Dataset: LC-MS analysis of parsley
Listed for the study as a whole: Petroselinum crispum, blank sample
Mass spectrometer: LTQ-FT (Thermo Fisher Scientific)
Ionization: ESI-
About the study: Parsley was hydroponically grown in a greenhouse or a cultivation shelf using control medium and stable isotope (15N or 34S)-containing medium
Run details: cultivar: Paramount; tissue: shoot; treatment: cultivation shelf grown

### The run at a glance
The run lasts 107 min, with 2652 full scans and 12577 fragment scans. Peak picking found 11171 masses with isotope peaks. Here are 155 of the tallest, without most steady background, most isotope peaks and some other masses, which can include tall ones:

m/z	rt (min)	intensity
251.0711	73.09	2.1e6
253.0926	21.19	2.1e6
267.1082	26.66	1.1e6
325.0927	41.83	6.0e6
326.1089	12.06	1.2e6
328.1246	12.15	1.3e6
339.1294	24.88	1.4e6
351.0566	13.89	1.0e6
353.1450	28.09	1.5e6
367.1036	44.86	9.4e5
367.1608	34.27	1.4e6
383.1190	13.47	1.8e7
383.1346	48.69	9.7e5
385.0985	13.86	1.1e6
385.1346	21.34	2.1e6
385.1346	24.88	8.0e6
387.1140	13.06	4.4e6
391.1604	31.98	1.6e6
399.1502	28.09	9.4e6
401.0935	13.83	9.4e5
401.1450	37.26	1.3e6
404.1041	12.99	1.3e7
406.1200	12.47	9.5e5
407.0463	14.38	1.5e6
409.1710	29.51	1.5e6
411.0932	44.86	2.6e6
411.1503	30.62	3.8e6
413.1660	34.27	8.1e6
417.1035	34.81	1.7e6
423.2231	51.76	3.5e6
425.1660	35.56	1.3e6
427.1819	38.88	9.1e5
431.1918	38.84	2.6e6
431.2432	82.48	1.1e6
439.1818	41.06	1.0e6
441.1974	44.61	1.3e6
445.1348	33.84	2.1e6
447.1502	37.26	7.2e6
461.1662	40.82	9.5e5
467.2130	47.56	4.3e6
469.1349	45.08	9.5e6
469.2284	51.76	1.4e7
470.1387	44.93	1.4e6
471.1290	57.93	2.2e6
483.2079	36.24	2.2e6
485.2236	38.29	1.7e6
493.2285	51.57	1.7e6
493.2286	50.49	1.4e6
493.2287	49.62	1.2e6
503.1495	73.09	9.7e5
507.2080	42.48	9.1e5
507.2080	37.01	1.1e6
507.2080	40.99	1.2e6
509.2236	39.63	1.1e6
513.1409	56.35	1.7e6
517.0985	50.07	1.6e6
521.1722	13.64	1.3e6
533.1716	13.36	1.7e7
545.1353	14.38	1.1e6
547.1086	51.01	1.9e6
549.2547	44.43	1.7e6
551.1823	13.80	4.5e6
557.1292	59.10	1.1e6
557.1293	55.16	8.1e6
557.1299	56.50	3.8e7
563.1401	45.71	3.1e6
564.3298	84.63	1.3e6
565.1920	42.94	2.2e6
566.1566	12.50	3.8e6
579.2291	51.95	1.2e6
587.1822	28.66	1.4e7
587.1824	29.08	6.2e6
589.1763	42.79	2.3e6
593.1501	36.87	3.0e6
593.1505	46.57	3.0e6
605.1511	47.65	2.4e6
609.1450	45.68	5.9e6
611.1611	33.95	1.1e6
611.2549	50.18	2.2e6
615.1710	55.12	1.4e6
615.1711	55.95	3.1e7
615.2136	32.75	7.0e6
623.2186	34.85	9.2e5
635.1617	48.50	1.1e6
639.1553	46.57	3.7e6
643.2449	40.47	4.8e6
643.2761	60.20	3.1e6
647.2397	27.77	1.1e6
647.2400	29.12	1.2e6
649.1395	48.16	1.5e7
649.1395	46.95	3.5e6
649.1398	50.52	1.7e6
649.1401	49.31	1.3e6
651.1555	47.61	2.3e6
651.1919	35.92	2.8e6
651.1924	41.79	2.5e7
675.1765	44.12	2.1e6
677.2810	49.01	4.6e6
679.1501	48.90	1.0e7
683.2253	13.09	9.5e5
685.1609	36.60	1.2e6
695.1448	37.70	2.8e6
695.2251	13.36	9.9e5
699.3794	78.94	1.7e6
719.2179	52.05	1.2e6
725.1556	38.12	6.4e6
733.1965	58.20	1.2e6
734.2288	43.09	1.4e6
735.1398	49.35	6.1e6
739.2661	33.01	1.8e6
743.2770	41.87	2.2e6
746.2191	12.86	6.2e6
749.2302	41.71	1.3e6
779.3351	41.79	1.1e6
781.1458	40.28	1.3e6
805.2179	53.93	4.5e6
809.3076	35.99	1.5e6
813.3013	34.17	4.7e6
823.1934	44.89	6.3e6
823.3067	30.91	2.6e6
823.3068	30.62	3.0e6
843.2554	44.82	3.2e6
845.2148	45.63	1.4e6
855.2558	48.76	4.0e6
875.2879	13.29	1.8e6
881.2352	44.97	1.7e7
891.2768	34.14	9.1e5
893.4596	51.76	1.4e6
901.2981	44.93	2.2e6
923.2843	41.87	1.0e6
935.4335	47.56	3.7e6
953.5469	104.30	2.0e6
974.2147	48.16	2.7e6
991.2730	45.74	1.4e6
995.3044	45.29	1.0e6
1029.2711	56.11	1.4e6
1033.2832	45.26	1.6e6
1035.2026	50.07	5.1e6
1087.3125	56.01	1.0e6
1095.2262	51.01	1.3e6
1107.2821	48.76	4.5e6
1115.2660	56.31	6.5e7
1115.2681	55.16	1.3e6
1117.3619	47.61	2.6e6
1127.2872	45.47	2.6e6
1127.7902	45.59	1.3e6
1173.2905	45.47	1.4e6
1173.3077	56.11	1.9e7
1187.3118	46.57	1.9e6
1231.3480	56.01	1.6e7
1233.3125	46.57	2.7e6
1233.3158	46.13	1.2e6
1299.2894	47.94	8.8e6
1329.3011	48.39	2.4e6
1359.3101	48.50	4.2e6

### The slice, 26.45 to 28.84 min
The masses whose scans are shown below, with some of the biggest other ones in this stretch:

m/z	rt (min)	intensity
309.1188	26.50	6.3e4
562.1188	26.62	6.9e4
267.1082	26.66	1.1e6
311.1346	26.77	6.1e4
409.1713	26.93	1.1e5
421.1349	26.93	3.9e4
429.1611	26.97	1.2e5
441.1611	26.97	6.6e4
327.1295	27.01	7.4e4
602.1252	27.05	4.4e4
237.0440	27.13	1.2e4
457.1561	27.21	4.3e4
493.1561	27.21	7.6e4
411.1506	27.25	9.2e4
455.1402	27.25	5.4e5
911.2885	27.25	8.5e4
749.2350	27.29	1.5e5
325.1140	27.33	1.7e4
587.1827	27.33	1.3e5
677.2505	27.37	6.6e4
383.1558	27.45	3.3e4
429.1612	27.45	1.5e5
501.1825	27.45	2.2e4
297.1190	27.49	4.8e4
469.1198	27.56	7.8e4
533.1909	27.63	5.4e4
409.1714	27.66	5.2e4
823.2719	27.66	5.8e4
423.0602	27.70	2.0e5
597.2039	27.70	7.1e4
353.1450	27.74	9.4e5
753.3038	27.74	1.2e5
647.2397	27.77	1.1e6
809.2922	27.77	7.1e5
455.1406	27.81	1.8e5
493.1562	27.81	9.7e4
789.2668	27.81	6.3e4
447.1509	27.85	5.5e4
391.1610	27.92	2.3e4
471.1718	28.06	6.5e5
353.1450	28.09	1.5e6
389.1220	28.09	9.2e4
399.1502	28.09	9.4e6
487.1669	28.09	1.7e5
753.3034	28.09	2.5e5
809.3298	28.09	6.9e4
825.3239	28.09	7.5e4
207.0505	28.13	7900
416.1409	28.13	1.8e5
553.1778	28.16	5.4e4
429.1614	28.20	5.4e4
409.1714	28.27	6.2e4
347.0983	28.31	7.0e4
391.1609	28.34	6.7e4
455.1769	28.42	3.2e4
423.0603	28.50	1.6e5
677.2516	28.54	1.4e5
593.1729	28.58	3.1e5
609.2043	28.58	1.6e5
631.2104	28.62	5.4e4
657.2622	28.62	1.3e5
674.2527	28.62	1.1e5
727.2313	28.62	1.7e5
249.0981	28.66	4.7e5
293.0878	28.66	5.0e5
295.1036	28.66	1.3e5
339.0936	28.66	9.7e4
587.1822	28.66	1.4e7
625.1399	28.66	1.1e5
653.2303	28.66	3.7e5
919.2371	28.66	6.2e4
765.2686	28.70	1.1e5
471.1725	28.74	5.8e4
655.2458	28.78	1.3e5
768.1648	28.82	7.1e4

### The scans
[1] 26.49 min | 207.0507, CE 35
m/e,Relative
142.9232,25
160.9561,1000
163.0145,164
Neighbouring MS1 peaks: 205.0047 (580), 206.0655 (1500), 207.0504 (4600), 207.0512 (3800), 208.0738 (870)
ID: Best ion formula, uncertain: C7H11O7-. Another ion of the same compound would help confirm this. Some main peaks are unassigned, so the spectrum may be mixed.

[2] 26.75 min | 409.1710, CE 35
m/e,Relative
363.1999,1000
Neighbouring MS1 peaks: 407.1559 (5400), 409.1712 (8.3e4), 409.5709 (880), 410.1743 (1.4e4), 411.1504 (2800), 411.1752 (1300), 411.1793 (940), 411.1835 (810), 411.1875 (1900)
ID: Best ion formula, uncertain: C17H29O11-. This scan alone may not settle the call. Some main peaks are unassigned, so the spectrum may be mixed.

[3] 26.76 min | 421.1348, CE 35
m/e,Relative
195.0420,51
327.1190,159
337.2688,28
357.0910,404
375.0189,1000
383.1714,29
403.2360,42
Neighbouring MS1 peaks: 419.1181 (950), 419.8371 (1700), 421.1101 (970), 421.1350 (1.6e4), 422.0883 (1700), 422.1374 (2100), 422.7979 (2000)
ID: Best ion formula, uncertain: C17H25O12-. Another ion of the same compound would help confirm this. Some main peaks are unassigned, so the spectrum may be mixed.

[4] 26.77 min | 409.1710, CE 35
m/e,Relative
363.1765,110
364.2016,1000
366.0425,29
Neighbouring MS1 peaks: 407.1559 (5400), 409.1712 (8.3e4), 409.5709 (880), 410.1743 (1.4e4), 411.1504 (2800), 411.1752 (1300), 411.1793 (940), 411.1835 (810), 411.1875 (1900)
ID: Best ion formula, uncertain: C17H29O11-. This scan alone may not settle the call. Some main peaks are unassigned, so the spectrum may be mixed.

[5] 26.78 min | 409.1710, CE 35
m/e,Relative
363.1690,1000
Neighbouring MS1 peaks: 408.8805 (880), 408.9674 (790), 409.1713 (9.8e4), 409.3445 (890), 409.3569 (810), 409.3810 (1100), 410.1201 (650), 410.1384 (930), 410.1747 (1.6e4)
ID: Best ion formula, uncertain: C17H29O11-. This scan alone may not settle the call.

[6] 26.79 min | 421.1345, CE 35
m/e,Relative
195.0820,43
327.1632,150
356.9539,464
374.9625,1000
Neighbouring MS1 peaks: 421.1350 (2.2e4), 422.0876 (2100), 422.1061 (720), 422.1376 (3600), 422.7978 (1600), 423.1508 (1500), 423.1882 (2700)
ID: Best ion formula, uncertain: C17H25O12-. Another ion of the same compound would help confirm this. Some main peaks are unassigned, so the spectrum may be mixed.

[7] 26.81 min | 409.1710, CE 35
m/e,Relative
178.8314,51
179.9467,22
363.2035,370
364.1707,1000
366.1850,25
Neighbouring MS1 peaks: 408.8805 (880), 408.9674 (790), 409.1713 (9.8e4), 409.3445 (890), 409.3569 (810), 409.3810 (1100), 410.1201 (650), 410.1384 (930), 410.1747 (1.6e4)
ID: Composition C17H29O11-; not identified further. This scan alone may not settle the call.

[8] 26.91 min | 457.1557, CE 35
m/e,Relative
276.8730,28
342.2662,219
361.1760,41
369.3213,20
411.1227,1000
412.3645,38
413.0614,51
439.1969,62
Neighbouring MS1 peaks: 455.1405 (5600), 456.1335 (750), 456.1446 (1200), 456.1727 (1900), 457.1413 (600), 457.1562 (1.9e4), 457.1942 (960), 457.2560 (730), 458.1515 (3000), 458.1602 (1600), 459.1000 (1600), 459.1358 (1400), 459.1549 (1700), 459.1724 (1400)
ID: Best ion formula, uncertain: C17H29O14-. This scan alone may not settle the call. Some main peaks are unassigned, so the spectrum may be mixed.

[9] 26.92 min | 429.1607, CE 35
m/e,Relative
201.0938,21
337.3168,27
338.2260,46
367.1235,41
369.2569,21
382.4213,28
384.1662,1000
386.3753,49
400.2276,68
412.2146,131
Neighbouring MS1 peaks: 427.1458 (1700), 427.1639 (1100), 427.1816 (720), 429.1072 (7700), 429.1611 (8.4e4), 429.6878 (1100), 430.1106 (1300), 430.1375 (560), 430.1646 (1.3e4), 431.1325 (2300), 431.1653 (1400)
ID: Best ion formula, uncertain: C16H29O13-. Another ion of the same compound would help confirm this.

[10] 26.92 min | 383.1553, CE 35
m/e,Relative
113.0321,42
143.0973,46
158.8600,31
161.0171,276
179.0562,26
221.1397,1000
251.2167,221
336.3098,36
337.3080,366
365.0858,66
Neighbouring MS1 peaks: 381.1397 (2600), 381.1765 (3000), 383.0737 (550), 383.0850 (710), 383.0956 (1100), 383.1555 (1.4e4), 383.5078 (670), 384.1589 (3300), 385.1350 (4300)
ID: Best ion formula, uncertain: C15H27O11-. This scan alone may not settle the call.
Assigned peaks: 221.1397 C10H21O5-

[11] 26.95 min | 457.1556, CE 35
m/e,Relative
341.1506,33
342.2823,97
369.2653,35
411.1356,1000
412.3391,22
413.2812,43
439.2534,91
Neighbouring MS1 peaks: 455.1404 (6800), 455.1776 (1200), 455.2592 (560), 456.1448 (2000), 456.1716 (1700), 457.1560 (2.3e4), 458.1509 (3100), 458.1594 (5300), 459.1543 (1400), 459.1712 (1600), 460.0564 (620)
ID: Best ion formula, uncertain: C17H29O14-. This scan alone may not settle the call. Some main peaks are unassigned, so the spectrum may be mixed.

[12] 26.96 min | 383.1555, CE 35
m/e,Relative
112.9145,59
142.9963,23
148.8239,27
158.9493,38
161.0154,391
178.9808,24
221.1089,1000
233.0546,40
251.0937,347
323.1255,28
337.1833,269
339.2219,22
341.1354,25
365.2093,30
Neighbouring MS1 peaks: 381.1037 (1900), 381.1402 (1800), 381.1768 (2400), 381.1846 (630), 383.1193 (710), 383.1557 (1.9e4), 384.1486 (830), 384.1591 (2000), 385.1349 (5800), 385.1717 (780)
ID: Best ion formula, uncertain: C15H27O11-. This scan alone may not settle the call.

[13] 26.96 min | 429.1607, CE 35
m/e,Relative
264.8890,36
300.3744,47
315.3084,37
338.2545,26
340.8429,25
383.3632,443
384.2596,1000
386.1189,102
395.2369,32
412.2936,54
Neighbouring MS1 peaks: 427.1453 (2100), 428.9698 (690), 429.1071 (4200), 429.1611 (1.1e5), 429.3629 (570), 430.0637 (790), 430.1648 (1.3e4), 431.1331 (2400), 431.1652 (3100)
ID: Best ion formula, uncertain: C16H29O13-. Another ion of the same compound would help confirm this. Some main peaks are unassigned, so the spectrum may be mixed.

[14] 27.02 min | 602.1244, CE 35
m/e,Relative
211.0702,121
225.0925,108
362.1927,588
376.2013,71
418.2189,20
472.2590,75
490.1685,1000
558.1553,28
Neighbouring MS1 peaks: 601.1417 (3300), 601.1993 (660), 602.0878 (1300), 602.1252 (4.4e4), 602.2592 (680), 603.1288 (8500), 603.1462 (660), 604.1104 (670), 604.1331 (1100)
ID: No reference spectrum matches. Tentative formulas, best first: C20H33N3O12PS2-, score 0.30.

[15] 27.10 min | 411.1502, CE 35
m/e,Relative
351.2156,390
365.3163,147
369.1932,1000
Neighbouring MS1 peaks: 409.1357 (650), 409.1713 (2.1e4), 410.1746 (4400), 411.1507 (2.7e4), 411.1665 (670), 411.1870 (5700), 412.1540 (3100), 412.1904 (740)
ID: Best ion formula, uncertain: C16H27O12-. Another ion of the same compound would help confirm this. Some main peaks are unassigned, so the spectrum may be mixed.

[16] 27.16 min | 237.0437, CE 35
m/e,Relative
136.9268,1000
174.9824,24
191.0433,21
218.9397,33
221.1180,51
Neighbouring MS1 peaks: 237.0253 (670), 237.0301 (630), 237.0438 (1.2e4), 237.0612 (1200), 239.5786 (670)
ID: Likely inorganic or metal-containing ion.

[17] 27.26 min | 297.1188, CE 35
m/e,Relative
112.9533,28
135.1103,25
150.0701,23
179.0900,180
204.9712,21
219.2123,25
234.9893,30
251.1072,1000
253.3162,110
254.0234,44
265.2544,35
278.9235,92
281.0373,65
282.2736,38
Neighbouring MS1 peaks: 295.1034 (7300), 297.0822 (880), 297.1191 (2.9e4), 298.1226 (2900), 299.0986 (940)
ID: Best ion formula, uncertain: C11H21O9-. Some main peaks are unassigned, so the spectrum may be mixed.

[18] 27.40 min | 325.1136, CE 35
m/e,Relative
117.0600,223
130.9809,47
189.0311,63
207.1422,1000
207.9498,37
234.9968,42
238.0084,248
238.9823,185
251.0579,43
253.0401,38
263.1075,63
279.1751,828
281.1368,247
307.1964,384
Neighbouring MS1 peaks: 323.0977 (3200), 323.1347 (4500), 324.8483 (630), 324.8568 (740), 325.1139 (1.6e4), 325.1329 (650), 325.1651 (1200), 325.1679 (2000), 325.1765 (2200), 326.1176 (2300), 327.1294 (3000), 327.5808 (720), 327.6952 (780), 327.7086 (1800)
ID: Best ion formula, uncertain: C12H21O10-. This scan alone may not settle the call. Some main peaks are unassigned, so the spectrum may be mixed.

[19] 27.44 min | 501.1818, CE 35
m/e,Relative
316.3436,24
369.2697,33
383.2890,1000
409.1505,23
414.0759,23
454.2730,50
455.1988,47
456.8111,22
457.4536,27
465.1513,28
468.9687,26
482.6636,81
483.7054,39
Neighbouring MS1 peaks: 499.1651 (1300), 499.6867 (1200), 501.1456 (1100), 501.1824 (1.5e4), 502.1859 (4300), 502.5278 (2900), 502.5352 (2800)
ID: Best ion formula, uncertain: C19H33O15-. Another ion of the same compound would help confirm this. Some main peaks are unassigned, so the spectrum may be mixed.

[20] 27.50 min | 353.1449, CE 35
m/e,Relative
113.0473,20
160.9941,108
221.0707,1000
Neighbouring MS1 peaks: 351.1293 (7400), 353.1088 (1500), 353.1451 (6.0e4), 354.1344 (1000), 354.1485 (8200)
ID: Best ion formula, uncertain: C14H25O10-. Some main peaks are unassigned, so the spectrum may be mixed.

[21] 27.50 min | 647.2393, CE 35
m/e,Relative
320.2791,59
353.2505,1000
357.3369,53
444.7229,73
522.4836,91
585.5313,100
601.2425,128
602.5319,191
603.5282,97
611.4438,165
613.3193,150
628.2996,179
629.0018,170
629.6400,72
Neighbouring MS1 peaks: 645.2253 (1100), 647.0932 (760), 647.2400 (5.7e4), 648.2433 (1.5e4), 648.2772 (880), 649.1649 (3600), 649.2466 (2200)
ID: Best ion formula, uncertain: C25H43O19-.

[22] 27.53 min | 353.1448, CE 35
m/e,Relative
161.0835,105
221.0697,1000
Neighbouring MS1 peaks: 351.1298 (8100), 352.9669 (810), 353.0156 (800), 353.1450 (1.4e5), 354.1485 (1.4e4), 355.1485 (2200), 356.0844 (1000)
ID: Best ion formula, uncertain: C14H25O10-. Some main peaks are unassigned, so the spectrum may be mixed.

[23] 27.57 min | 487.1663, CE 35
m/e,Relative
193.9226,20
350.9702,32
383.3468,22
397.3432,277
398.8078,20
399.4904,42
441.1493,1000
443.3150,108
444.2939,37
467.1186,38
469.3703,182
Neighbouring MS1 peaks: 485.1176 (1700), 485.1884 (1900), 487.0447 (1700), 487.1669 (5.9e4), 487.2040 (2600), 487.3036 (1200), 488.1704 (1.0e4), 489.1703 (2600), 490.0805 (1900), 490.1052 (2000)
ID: Best ion formula, uncertain: C18H31O15-. Another ion of the same compound would help confirm this. Some main peaks are unassigned, so the spectrum may be mixed.

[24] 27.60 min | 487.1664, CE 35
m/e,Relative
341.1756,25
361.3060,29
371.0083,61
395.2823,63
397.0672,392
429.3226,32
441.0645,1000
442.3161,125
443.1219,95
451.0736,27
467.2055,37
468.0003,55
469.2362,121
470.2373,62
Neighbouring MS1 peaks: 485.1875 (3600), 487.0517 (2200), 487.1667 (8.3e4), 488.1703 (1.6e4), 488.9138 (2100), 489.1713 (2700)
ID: Best ion formula, uncertain: C18H31O15-. Another ion of the same compound would help confirm this. Some main peaks are unassigned, so the spectrum may be mixed.

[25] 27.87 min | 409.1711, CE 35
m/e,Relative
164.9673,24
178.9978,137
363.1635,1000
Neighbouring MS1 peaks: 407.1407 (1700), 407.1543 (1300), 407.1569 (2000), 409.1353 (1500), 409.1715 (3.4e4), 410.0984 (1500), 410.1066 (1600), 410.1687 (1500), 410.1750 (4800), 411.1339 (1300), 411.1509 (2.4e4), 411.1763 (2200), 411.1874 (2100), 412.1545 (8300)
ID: Composition C17H29O11-; not identified further. This scan alone may not settle the call.

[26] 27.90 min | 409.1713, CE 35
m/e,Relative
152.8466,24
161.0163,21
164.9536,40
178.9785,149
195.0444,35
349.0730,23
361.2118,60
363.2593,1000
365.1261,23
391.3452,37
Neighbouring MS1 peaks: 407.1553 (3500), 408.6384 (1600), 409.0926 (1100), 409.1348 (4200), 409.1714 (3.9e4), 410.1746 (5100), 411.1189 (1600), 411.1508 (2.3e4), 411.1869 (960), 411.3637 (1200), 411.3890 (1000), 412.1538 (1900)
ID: Composition C17H29O11-; not identified further. This scan alone may not settle the call. Some main peaks are unassigned, so the spectrum may be mixed.

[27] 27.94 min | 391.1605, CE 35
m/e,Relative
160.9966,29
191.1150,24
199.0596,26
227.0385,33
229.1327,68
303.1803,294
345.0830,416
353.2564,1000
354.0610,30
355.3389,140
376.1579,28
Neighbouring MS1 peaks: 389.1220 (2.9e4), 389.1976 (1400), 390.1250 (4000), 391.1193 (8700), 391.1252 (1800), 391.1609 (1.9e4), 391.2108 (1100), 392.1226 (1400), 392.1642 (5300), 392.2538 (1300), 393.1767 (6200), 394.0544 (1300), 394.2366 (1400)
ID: Best ion formula, uncertain: C17H27O10-. Another ion of the same compound would help confirm this. Some main peaks are unassigned, so the spectrum may be mixed.

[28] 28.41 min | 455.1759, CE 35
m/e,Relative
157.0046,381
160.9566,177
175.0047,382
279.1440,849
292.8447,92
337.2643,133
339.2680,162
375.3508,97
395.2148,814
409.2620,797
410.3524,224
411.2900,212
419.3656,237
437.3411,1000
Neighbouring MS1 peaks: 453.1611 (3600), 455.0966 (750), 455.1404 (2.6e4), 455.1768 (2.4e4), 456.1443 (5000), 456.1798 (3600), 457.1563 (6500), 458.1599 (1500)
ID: Best ion formula, uncertain: C18H31O13-. Another ion of the same compound would help confirm this. Some main peaks are unassigned, so the spectrum may be mixed. The spectrum may be mixed.

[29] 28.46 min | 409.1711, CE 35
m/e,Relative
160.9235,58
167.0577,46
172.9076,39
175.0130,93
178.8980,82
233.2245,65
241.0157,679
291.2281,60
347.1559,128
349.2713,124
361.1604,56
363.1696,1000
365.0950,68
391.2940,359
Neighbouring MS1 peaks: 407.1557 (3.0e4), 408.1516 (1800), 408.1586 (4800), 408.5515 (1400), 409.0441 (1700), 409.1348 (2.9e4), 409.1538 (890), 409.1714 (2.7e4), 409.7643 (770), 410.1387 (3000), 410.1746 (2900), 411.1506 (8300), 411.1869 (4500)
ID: Best ion formula, uncertain: C17H29O11-. Some main peaks are unassigned, so the spectrum may be mixed. The spectrum may be mixed.

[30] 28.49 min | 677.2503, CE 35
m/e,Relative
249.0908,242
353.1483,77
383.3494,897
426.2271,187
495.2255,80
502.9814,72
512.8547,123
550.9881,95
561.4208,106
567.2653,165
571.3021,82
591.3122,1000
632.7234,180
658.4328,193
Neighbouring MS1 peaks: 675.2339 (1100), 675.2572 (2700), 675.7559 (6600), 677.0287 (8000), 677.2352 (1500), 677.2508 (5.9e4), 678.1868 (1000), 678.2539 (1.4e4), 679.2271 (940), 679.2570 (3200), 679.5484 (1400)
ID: Best ion formula, uncertain: C26H45O20-. Some main peaks are unassigned, so the spectrum may be mixed.

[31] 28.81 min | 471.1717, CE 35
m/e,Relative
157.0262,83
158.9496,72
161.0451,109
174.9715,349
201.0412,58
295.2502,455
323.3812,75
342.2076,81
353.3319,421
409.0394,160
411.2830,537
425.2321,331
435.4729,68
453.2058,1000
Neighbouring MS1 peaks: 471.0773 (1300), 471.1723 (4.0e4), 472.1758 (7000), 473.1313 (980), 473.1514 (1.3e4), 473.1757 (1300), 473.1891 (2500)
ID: Best ion formula, uncertain: C18H31O14-. Some main peaks are unassigned, so the spectrum may be mixed.

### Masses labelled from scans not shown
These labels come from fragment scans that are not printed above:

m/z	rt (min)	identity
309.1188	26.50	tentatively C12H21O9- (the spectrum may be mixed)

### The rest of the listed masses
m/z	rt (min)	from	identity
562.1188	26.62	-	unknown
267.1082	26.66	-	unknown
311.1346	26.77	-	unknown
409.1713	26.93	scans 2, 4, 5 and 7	tentatively C17H29O11- (the spectrum may be mixed)
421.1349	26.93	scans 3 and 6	tentatively C17H25O12- (the spectrum may be mixed)
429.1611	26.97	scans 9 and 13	tentatively C16H29O13-
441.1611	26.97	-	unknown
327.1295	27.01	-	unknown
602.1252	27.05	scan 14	unknown
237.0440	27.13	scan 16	probably an inorganic or metal-containing ion
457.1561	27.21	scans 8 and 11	tentatively C17H29O14- (the spectrum may be mixed)
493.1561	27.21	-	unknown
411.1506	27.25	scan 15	tentatively C16H27O12- (the spectrum may be mixed)
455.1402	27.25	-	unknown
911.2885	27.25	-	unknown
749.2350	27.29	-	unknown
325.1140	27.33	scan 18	tentatively C12H21O10- (the spectrum may be mixed)
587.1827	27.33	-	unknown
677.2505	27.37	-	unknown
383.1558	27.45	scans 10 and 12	tentatively C15H27O11-
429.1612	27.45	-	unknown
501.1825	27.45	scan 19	tentatively C19H33O15- (the spectrum may be mixed)
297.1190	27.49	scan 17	tentatively C11H21O9- (the spectrum may be mixed)
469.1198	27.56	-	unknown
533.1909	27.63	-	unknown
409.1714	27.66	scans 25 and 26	probably C17H29O11-
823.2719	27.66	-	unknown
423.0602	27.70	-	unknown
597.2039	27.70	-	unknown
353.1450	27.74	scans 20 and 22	tentatively C14H25O10- (the spectrum may be mixed)
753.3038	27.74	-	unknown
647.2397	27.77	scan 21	tentatively C25H43O19-
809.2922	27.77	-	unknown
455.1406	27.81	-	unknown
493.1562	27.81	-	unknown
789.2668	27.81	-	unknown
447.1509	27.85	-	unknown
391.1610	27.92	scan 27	tentatively C17H27O10- (the spectrum may be mixed)
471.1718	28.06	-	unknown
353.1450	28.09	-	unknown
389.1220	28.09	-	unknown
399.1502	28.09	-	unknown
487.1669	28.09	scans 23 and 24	tentatively C18H31O15- (the spectrum may be mixed)
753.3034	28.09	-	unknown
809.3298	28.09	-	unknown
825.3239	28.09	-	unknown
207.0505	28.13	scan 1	tentatively C7H11O7- (the spectrum may be mixed)
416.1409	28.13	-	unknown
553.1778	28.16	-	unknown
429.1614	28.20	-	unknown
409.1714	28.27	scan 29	tentatively C17H29O11- (the spectrum may be mixed)
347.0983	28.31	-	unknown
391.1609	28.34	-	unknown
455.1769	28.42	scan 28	tentatively C18H31O13- (the spectrum may be mixed)
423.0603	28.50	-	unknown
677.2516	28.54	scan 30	tentatively C26H45O20- (the spectrum may be mixed)
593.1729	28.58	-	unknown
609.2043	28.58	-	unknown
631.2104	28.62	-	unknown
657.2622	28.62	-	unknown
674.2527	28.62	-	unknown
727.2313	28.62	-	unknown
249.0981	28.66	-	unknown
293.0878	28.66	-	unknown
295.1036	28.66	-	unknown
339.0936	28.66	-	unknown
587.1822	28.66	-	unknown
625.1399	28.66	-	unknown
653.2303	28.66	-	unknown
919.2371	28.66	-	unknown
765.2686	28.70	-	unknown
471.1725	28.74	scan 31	tentatively C18H31O14- (the spectrum may be mixed)
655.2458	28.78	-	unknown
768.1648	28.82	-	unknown